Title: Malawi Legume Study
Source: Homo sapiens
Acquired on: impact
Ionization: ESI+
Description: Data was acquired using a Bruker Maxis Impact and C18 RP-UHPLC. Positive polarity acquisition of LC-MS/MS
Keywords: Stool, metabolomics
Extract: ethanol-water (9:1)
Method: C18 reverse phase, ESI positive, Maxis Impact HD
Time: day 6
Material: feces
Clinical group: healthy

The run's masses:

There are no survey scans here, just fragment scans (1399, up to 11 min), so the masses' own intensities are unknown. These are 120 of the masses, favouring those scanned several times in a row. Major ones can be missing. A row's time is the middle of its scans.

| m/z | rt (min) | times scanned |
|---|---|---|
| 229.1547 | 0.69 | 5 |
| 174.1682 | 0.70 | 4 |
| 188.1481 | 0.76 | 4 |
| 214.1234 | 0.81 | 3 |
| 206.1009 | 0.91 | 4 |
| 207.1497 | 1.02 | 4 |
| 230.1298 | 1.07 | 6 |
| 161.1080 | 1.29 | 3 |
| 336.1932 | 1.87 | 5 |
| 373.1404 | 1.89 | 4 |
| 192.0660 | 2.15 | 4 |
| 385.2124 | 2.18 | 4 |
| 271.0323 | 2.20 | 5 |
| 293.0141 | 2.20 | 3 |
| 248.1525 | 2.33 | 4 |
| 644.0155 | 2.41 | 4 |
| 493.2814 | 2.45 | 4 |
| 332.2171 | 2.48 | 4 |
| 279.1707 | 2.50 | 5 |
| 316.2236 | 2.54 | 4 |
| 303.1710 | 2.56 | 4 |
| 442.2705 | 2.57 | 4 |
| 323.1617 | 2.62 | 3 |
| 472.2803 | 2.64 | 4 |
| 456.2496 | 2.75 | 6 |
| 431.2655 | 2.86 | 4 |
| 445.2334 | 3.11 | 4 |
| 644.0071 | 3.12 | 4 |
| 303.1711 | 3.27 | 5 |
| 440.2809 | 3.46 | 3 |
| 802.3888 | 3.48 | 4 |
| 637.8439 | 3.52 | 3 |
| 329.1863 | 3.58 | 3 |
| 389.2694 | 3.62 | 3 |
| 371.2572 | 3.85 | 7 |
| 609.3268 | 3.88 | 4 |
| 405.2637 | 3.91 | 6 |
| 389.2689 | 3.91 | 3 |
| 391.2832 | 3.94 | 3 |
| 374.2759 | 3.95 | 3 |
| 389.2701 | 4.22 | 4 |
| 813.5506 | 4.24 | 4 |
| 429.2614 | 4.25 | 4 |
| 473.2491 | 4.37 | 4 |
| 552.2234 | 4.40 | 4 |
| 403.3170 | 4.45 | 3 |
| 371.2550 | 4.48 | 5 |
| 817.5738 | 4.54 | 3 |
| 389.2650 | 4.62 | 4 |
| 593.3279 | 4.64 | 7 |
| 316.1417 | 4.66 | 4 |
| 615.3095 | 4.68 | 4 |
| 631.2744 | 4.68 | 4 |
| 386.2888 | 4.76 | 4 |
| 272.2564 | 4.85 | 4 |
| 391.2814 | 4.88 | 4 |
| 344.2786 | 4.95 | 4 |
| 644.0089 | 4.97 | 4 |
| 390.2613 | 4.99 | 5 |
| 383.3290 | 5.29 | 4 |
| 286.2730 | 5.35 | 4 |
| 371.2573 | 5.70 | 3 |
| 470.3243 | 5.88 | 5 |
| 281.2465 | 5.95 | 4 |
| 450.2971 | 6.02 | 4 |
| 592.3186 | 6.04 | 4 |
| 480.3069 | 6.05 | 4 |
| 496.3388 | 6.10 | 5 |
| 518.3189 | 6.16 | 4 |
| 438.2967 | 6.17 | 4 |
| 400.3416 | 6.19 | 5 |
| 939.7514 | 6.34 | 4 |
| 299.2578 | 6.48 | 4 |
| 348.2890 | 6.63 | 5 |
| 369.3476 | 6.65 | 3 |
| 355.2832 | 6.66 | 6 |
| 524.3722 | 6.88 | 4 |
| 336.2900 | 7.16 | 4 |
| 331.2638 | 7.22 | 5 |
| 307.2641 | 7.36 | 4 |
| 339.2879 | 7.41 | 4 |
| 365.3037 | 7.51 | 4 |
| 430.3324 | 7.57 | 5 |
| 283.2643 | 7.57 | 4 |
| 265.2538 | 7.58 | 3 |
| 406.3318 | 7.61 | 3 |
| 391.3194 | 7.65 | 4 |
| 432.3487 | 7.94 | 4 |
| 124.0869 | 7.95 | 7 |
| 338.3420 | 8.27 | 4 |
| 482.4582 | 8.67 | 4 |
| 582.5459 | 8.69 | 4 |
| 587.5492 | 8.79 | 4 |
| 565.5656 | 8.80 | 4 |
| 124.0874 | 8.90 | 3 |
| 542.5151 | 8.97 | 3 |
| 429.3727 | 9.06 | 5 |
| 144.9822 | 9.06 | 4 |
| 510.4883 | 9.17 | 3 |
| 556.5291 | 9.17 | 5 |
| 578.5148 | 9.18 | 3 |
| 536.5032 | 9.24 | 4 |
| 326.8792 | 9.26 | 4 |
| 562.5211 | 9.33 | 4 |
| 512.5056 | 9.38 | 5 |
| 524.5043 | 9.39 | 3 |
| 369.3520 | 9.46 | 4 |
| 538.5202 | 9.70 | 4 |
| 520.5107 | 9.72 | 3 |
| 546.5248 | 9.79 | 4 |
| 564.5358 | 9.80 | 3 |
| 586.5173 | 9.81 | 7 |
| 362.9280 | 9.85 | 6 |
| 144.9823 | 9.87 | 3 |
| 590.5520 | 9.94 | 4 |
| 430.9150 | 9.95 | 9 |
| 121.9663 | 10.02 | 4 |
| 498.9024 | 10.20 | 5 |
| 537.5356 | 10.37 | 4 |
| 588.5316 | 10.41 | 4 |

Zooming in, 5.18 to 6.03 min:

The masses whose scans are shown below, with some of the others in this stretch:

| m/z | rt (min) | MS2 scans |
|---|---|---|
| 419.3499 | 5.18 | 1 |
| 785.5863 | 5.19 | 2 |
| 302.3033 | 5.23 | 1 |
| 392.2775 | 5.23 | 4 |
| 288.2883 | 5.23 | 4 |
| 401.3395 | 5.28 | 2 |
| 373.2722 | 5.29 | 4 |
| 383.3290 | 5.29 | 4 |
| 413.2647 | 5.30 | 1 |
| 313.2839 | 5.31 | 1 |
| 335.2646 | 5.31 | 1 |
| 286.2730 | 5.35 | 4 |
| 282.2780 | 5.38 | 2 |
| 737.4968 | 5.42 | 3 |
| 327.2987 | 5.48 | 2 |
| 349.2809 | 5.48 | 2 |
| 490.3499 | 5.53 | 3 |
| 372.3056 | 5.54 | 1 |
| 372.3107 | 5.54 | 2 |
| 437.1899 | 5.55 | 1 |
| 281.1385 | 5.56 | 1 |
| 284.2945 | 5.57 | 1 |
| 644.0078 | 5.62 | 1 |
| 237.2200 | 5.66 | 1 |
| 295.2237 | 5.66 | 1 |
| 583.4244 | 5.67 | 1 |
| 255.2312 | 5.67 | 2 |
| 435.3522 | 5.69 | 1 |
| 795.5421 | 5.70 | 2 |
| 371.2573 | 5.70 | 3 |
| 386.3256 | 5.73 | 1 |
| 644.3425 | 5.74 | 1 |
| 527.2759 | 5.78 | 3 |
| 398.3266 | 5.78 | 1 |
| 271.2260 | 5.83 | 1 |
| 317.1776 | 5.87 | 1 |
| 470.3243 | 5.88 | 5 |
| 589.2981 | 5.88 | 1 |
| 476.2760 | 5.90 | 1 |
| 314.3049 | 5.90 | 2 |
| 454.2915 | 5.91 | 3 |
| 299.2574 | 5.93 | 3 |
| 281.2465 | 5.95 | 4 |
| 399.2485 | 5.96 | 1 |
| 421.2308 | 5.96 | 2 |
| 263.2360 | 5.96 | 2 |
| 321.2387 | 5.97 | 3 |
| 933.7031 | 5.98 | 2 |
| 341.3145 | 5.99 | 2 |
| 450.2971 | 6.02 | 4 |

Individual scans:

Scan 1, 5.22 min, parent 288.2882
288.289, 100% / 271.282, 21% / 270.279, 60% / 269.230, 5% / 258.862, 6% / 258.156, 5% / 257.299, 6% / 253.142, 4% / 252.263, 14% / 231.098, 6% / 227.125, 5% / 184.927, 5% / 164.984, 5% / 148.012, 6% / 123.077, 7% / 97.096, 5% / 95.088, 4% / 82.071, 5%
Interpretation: Composition C17H38NO2+; not identified further. A better scan would help confirm this.

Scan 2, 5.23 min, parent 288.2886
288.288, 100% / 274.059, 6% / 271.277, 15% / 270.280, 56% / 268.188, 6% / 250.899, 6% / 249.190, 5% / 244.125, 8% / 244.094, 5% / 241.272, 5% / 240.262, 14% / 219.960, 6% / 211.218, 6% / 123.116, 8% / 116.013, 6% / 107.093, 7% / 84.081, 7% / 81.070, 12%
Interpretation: Composition C17H38NO2+; not identified further. A better scan would help confirm this. Confidence 0.96.
Peaks: 81.070 = C6H9+ | 84.081 = C5H10N+ | 123.116 = C9H15+ | 270.280 = C17H36NO+ (loss of H2O) | 288.288 = C17H38NO2+ precursor

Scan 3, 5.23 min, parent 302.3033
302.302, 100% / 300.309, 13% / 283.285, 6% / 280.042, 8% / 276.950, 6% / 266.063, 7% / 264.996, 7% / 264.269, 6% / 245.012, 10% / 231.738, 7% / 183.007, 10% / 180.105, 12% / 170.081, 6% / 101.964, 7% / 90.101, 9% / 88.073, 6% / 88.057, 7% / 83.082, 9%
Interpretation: Best ion formula, uncertain: C18H40NO2+. A better scan would help confirm this.

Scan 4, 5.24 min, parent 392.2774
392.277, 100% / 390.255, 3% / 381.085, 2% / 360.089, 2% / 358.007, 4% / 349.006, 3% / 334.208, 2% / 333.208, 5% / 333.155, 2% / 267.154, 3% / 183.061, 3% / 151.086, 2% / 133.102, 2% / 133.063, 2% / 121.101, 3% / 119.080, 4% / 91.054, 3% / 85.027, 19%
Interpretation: Best ion formula, uncertain: C23H38NO4+. A better scan would help confirm this.

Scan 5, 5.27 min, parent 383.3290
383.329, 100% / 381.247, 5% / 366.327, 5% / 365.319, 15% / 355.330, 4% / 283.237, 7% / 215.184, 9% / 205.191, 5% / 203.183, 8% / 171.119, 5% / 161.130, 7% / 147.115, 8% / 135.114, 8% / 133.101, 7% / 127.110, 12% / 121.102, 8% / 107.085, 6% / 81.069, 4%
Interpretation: Composition C27H43O+; not identified further. A better scan would help confirm this.

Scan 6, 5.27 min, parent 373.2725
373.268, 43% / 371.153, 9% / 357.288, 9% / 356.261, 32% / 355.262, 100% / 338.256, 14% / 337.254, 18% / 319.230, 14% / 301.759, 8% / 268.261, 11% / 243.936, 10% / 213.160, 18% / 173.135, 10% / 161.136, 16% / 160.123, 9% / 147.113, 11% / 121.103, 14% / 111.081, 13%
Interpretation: Best ion formula, uncertain: C24H37O3+.

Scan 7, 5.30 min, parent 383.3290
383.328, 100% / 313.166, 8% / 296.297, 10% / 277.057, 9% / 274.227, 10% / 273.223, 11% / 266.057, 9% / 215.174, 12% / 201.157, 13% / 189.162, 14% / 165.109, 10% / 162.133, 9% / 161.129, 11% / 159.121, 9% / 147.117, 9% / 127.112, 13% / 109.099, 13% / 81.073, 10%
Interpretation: Composition C27H43O+; not identified further. A better scan would help confirm this.

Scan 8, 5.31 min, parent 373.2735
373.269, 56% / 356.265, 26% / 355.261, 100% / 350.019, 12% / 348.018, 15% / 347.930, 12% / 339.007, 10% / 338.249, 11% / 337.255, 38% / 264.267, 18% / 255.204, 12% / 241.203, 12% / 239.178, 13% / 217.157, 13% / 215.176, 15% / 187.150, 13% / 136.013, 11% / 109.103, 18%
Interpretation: Losses from the precursor: H2O to 355.261. Candidate ion formulas, none certain: C24H37O3+, score 0.77. Under C24H37O3+: assigned product ions: 355.261 C24H35O2+, 337.255 C24H33O+, 239.178 C18H23+, 217.157 C15H21O+. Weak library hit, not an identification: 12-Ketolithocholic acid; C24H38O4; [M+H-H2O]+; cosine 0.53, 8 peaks.

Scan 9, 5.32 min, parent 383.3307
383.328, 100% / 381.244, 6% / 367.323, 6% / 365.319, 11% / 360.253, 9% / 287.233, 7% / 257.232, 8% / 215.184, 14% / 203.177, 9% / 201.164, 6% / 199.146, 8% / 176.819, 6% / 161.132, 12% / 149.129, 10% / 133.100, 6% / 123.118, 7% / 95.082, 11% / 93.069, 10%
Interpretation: Best ion formula, uncertain: C27H43O+.

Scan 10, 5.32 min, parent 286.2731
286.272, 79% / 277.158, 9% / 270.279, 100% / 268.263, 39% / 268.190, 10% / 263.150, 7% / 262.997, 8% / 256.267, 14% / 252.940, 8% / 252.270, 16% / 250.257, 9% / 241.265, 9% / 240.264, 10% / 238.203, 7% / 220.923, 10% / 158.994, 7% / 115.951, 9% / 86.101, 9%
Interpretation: C17H36NO2+; most likely C17H35NO2 as [M+H]+. No structure assigned.

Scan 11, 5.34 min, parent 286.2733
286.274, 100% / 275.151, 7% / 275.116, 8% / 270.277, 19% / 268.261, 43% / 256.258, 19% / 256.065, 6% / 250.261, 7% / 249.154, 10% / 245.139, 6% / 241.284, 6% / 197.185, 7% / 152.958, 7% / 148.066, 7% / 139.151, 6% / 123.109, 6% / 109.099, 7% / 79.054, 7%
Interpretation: Best ion formula, uncertain: C17H36NO2+.

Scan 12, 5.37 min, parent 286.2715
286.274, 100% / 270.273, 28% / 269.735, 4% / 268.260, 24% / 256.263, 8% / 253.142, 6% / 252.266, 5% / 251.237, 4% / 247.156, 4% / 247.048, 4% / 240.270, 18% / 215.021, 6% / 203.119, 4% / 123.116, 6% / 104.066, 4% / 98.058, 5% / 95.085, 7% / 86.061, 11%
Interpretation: Losses from the precursor: H2O to 268.260. Small ions: 86.061 C4H8NO+.

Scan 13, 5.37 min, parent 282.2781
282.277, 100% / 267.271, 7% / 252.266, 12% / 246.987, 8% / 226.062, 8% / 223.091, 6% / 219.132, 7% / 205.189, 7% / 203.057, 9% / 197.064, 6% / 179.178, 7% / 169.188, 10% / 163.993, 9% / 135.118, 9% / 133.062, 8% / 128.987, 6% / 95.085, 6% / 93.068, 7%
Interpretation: Composition C18H36NO+; not identified further. A better scan would help confirm this.

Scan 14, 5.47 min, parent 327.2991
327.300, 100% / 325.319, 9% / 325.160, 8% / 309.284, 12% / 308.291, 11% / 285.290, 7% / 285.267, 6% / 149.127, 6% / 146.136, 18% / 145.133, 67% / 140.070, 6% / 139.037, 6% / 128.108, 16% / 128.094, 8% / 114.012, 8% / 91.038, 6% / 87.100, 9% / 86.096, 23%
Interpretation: Best ion formula, uncertain: C19H39N2O2+. Confidence 0.58.
Peaks: 86.096 = C5H12N+ | 128.108 = C7H14NO+ | 140.070 = C7H10NO2+ | 145.133 = C7H17N2O+ | 149.127 = C6H17N2O2+ | 285.290 = C17H37N2O+ (loss of C2H2O) | 327.300 = C19H39N2O2+ precursor
Ranked candidates for C19H38N2O2 [M+H]+: CCCCCCCCCCCC(=O)NCCCCCNC(C)=O (in silico) (0.11) | other (0.89)

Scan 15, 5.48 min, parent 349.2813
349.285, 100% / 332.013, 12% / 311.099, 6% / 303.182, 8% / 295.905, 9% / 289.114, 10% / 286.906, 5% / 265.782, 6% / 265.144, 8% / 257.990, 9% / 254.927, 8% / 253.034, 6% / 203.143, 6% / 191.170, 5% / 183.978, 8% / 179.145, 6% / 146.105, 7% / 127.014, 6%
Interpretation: Best ion formula, uncertain: C19H38N2NaO2+. Another ion of the same compound would help confirm this.

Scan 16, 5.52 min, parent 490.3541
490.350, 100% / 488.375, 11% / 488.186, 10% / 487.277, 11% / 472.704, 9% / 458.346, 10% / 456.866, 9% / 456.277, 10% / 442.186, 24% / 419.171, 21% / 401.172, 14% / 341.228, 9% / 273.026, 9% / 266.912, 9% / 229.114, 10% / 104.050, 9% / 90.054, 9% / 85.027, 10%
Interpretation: Small ions: 104.050 C7H6N+, 90.054 C3H8NO2+.

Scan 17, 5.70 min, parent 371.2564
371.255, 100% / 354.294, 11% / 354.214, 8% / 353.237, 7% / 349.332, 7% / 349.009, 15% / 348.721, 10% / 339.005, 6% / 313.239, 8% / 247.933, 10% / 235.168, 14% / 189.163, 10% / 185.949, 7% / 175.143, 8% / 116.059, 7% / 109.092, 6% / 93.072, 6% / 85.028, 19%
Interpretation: Best ion formula, uncertain: C24H35O3+. A better scan would help confirm this.

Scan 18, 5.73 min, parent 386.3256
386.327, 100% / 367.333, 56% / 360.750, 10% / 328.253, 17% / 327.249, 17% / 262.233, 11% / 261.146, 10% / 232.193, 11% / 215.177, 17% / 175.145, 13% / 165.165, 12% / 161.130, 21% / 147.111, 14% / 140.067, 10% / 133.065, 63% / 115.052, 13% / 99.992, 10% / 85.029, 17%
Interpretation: Best ion formula, uncertain: C22H44NO4+. A better scan would help confirm this.

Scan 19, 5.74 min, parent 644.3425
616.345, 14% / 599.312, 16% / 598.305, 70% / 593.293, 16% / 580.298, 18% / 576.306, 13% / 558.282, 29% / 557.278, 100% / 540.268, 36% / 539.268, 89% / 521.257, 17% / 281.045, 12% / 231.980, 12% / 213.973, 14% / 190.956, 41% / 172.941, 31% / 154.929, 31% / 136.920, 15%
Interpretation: Losses from the precursor: CO to 616.345.

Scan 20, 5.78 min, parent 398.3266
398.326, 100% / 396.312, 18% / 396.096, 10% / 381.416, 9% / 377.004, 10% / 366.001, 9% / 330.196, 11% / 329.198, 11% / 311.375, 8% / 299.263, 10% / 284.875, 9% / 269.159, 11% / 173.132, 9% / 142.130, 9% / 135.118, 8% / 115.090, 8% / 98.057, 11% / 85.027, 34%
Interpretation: Best ion formula, uncertain: C23H44NO4+.

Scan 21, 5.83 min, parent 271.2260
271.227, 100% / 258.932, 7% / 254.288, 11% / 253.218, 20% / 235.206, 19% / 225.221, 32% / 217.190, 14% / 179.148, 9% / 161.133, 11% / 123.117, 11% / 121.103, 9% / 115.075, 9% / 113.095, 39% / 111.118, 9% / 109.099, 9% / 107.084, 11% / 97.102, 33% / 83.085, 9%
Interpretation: C16H31O3+; most likely C16H30O3 as [M+H]+. No structure assigned.

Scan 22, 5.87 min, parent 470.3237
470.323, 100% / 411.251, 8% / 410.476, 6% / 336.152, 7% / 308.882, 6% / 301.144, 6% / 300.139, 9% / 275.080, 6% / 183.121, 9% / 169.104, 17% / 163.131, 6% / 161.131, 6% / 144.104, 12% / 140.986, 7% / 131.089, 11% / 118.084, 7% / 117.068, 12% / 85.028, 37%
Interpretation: Best ion formula, uncertain: C29H44NO4+. A better scan would help confirm this.

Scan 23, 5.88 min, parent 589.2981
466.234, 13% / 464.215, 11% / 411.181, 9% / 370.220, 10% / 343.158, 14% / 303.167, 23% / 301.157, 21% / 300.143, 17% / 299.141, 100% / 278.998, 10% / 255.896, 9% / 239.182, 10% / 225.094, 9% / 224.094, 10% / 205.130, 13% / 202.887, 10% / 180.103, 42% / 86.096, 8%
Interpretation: C33H41N4O6+; most likely C33H40N4O6 as [M+H]+. No structure assigned. A better scan would help confirm this. Confidence 0.83.
Peaks: 86.096 = C5H12N+ | 180.103 = C10H14NO2+ | 299.141 = C22H19O+ | 301.157 = C22H21O+ | 303.167 = C12H23N4O5+ | 343.158 = C21H19N4O+ | 370.220 = C19H32NO6+ | 464.215 = C26H30N3O5+
Ranked candidates for C33H40N4O6 [M+H]+: C=CC1=C(C)C(Cc2[nH]c(Cc3[nH]c(CC4NC(=O)C(C)=C4C=C)c(C)c3CCC(=O)O)c(CCC(=O)O)c2C)NC1=O (0.17) | other (0.83)

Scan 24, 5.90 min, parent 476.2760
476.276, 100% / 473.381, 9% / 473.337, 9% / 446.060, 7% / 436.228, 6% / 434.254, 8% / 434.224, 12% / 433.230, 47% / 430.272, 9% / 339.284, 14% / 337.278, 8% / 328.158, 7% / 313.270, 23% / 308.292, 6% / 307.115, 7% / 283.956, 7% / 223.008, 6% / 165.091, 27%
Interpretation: Composition C21H44NNaO7P+; not identified further. A better scan would help confirm this.

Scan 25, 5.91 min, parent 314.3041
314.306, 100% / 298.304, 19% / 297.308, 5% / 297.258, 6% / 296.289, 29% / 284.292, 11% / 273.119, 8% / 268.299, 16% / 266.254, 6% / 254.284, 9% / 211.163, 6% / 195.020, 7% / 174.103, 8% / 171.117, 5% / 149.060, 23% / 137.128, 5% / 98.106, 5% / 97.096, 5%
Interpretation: Composition C19H40NO2+; not identified further. A better scan would help confirm this.

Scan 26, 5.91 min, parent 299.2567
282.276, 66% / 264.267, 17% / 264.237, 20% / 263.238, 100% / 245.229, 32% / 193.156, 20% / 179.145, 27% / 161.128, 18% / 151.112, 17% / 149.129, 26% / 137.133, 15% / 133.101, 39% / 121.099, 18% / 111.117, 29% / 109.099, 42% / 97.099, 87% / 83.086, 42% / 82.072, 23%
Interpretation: Composition C18H35O3+; not identified further. A better scan would help confirm this. Much of the strong signal is not assigned to this ion.

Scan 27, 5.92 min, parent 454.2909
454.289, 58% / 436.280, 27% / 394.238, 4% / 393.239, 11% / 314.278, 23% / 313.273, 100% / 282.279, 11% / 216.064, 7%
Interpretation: LPE 16:0, C21H44NO7P, [M+H]+; lysophosphatidylethanolamine by its class-specific fragments.
Peaks: 282.279 = C18H36NO+ | 313.273 = C19H37O3+ | 393.239 = C19H38O6P+ (loss of C2H7NO) | 394.238 = C18H37NO6P+ (loss of C3H8O) | 436.280 = C21H43NO6P+ (loss of H2O) | 454.289 = C21H45NO7P+ precursor

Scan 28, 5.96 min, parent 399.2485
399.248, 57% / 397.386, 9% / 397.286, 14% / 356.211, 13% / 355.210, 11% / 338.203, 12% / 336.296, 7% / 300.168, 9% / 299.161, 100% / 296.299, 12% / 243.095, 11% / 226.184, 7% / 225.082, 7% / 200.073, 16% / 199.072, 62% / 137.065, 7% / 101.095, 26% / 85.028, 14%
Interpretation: [M+H]+ of C18H39O7P; a weak lead is Tri(butoxyethyl)phosphate, CCCCOCCOP(=O)(OCCOCCCC)OCCOCCCC or something close to it. Confidence 0.56.
Peaks: 85.028 = C4H5O2+ | 101.095 = C6H13O+ | 199.072 = C6H16O5P+ | 299.161 = C12H28O6P+ | 399.248 = C18H40O7P+ precursor

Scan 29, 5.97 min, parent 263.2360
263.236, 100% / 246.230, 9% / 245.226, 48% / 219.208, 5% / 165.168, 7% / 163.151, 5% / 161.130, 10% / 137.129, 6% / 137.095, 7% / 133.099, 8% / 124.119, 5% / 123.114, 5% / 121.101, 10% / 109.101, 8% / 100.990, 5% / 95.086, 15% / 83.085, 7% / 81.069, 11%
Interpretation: Composition C18H31O+; not identified further. A better scan would help confirm this. Confidence 0.97.
Peaks: 81.069 = C6H9+ | 83.085 = C6H11+ | 95.086 = C7H11+ | 109.101 = C8H13+ | 121.101 = C9H13+ | 137.095 = C9H13O+ | 245.226 = C18H29+ (loss of H2O) | 263.236 = C18H31O+ precursor

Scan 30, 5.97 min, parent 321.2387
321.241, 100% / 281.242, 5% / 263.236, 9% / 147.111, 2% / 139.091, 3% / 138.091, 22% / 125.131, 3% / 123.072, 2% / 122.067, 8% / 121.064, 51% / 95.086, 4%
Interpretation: C18H34NaO3+; most likely C18H34O3 as [M+Na]+. No structure assigned. Confidence 0.80.
Peaks: 95.086 = C7H11+ | 121.064 = C8H9O+ | 125.131 = C9H17+ | 263.236 = C18H31O+ | 321.241 = C18H34NaO3+ precursor
Ranked candidates for C18H34O3 [M+Na]+: FA 18:1+1O, CCCCCCCCC1OC1CCCCCCCC(=O)O (0.14) | other (0.86)

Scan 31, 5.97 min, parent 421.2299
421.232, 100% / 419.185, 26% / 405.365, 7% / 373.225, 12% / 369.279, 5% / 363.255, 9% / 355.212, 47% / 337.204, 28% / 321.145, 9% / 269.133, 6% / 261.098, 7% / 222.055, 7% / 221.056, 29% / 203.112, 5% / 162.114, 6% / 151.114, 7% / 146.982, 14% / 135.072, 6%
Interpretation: Comes out with scan 28, and together they fit one molecule, C18H39O7P, as [M+H]+ there and [M+Na]+ here. So this ion is probably C18H39NaO7P+.

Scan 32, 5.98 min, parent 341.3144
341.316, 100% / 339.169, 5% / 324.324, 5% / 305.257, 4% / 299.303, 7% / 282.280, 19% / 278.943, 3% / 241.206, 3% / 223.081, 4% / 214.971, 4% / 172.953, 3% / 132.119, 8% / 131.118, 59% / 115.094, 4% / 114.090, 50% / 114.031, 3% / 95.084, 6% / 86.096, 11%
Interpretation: C20H41N2O2+; most likely C20H40N2O2 as [M+H]+. No structure assigned. A better scan would help confirm this. Confidence 0.76.
Peaks: 86.096 = C5H12N+ | 114.090 = C6H12NO+ | 131.118 = C6H15N2O+ | 282.280 = C18H36NO+ (loss of C2H5NO) | 299.303 = C18H39N2O+ (loss of C2H2O) | 341.316 = C20H41N2O2+ precursor

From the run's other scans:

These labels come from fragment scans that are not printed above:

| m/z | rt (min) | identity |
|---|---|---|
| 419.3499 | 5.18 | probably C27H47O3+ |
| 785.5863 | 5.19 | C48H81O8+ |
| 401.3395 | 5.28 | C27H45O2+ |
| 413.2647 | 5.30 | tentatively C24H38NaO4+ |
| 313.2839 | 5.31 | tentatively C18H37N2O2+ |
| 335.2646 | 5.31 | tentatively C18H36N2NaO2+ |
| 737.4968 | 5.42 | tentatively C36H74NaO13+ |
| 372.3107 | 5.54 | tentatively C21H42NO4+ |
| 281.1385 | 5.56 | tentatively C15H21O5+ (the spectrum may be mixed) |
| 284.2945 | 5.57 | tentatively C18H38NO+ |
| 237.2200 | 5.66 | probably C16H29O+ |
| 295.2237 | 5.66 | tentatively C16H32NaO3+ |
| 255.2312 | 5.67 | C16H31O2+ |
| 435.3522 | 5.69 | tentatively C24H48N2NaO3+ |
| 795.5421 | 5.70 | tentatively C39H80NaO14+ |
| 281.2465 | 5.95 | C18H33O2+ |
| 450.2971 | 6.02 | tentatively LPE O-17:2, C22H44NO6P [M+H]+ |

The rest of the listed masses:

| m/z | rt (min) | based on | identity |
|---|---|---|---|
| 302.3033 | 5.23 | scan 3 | tentatively C18H40NO2+ |
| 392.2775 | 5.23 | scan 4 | tentatively C23H38NO4+ |
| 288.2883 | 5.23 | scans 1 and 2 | probably C17H38NO2+ |
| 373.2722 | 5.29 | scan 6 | tentatively C24H37O3+ |
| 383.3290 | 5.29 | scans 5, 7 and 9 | probably C27H43O+ |
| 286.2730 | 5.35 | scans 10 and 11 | probably C17H35NO2 [M+H]+ |
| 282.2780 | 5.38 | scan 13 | probably C18H36NO+ |
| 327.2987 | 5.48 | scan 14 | tentatively C19H39N2O2+ |
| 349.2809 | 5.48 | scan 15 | tentatively C19H38N2NaO2+ |
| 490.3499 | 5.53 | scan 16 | unassigned |
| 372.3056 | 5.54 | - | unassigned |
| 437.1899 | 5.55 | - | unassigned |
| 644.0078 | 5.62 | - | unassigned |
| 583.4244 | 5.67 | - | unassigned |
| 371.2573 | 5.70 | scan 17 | tentatively C24H35O3+ |
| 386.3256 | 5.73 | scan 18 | tentatively C22H44NO4+ |
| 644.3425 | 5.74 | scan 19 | unassigned |
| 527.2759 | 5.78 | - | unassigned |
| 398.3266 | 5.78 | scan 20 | tentatively C23H44NO4+ |
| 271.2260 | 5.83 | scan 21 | probably C16H30O3 [M+H]+ |
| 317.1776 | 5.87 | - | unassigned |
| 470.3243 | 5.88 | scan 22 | tentatively C29H44NO4+ |
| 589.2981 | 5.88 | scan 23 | probably C33H40N4O6 [M+H]+ |
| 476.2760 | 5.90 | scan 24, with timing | probably [M+Na]+ of the molecule that gives 454.2915 (LPE 16:0) |
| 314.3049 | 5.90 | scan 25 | probably C19H40NO2+ |
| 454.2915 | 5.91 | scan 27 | LPE 16:0, C21H44NO7P [M+H]+ |
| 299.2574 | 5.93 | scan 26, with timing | probably [M+H]+ of the molecule that gives 321.2387 (C18H34O3) |
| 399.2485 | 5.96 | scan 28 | tentatively Tri(butoxyethyl)phosphate or an isomer, C18H39O7P [M+H]+, usually a lab contaminant |
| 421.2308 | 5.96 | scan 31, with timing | probably [M+Na]+ of the molecule that gives 399.2485 (tentatively Tri(butoxyethyl)phosphate or an isomer), usually a lab contaminant |
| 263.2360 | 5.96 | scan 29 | probably C18H31O+ |
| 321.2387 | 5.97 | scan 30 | probably C18H34O3 [M+Na]+ |
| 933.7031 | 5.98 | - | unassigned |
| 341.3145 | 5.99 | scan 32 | probably C20H40N2O2 [M+H]+ |

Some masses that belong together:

- At 5.91 min, 2 masses probably come from one molecule, LPE 16:0 (C21H44NO7P): 454.2915 [M+H]+ and 476.2760 [M+Na]+.
- At 5.96 min, 2 masses probably come from one molecule, tentatively Tri(butoxyethyl)phosphate or an isomer (C18H39O7P), usually a lab contaminant: 399.2485 [M+H]+ and 421.2308 [M+Na]+.
- At 5.97 min, 2 masses probably come from one molecule, C18H34O3: 321.2387 [M+Na]+ and 299.2574 [M+H]+.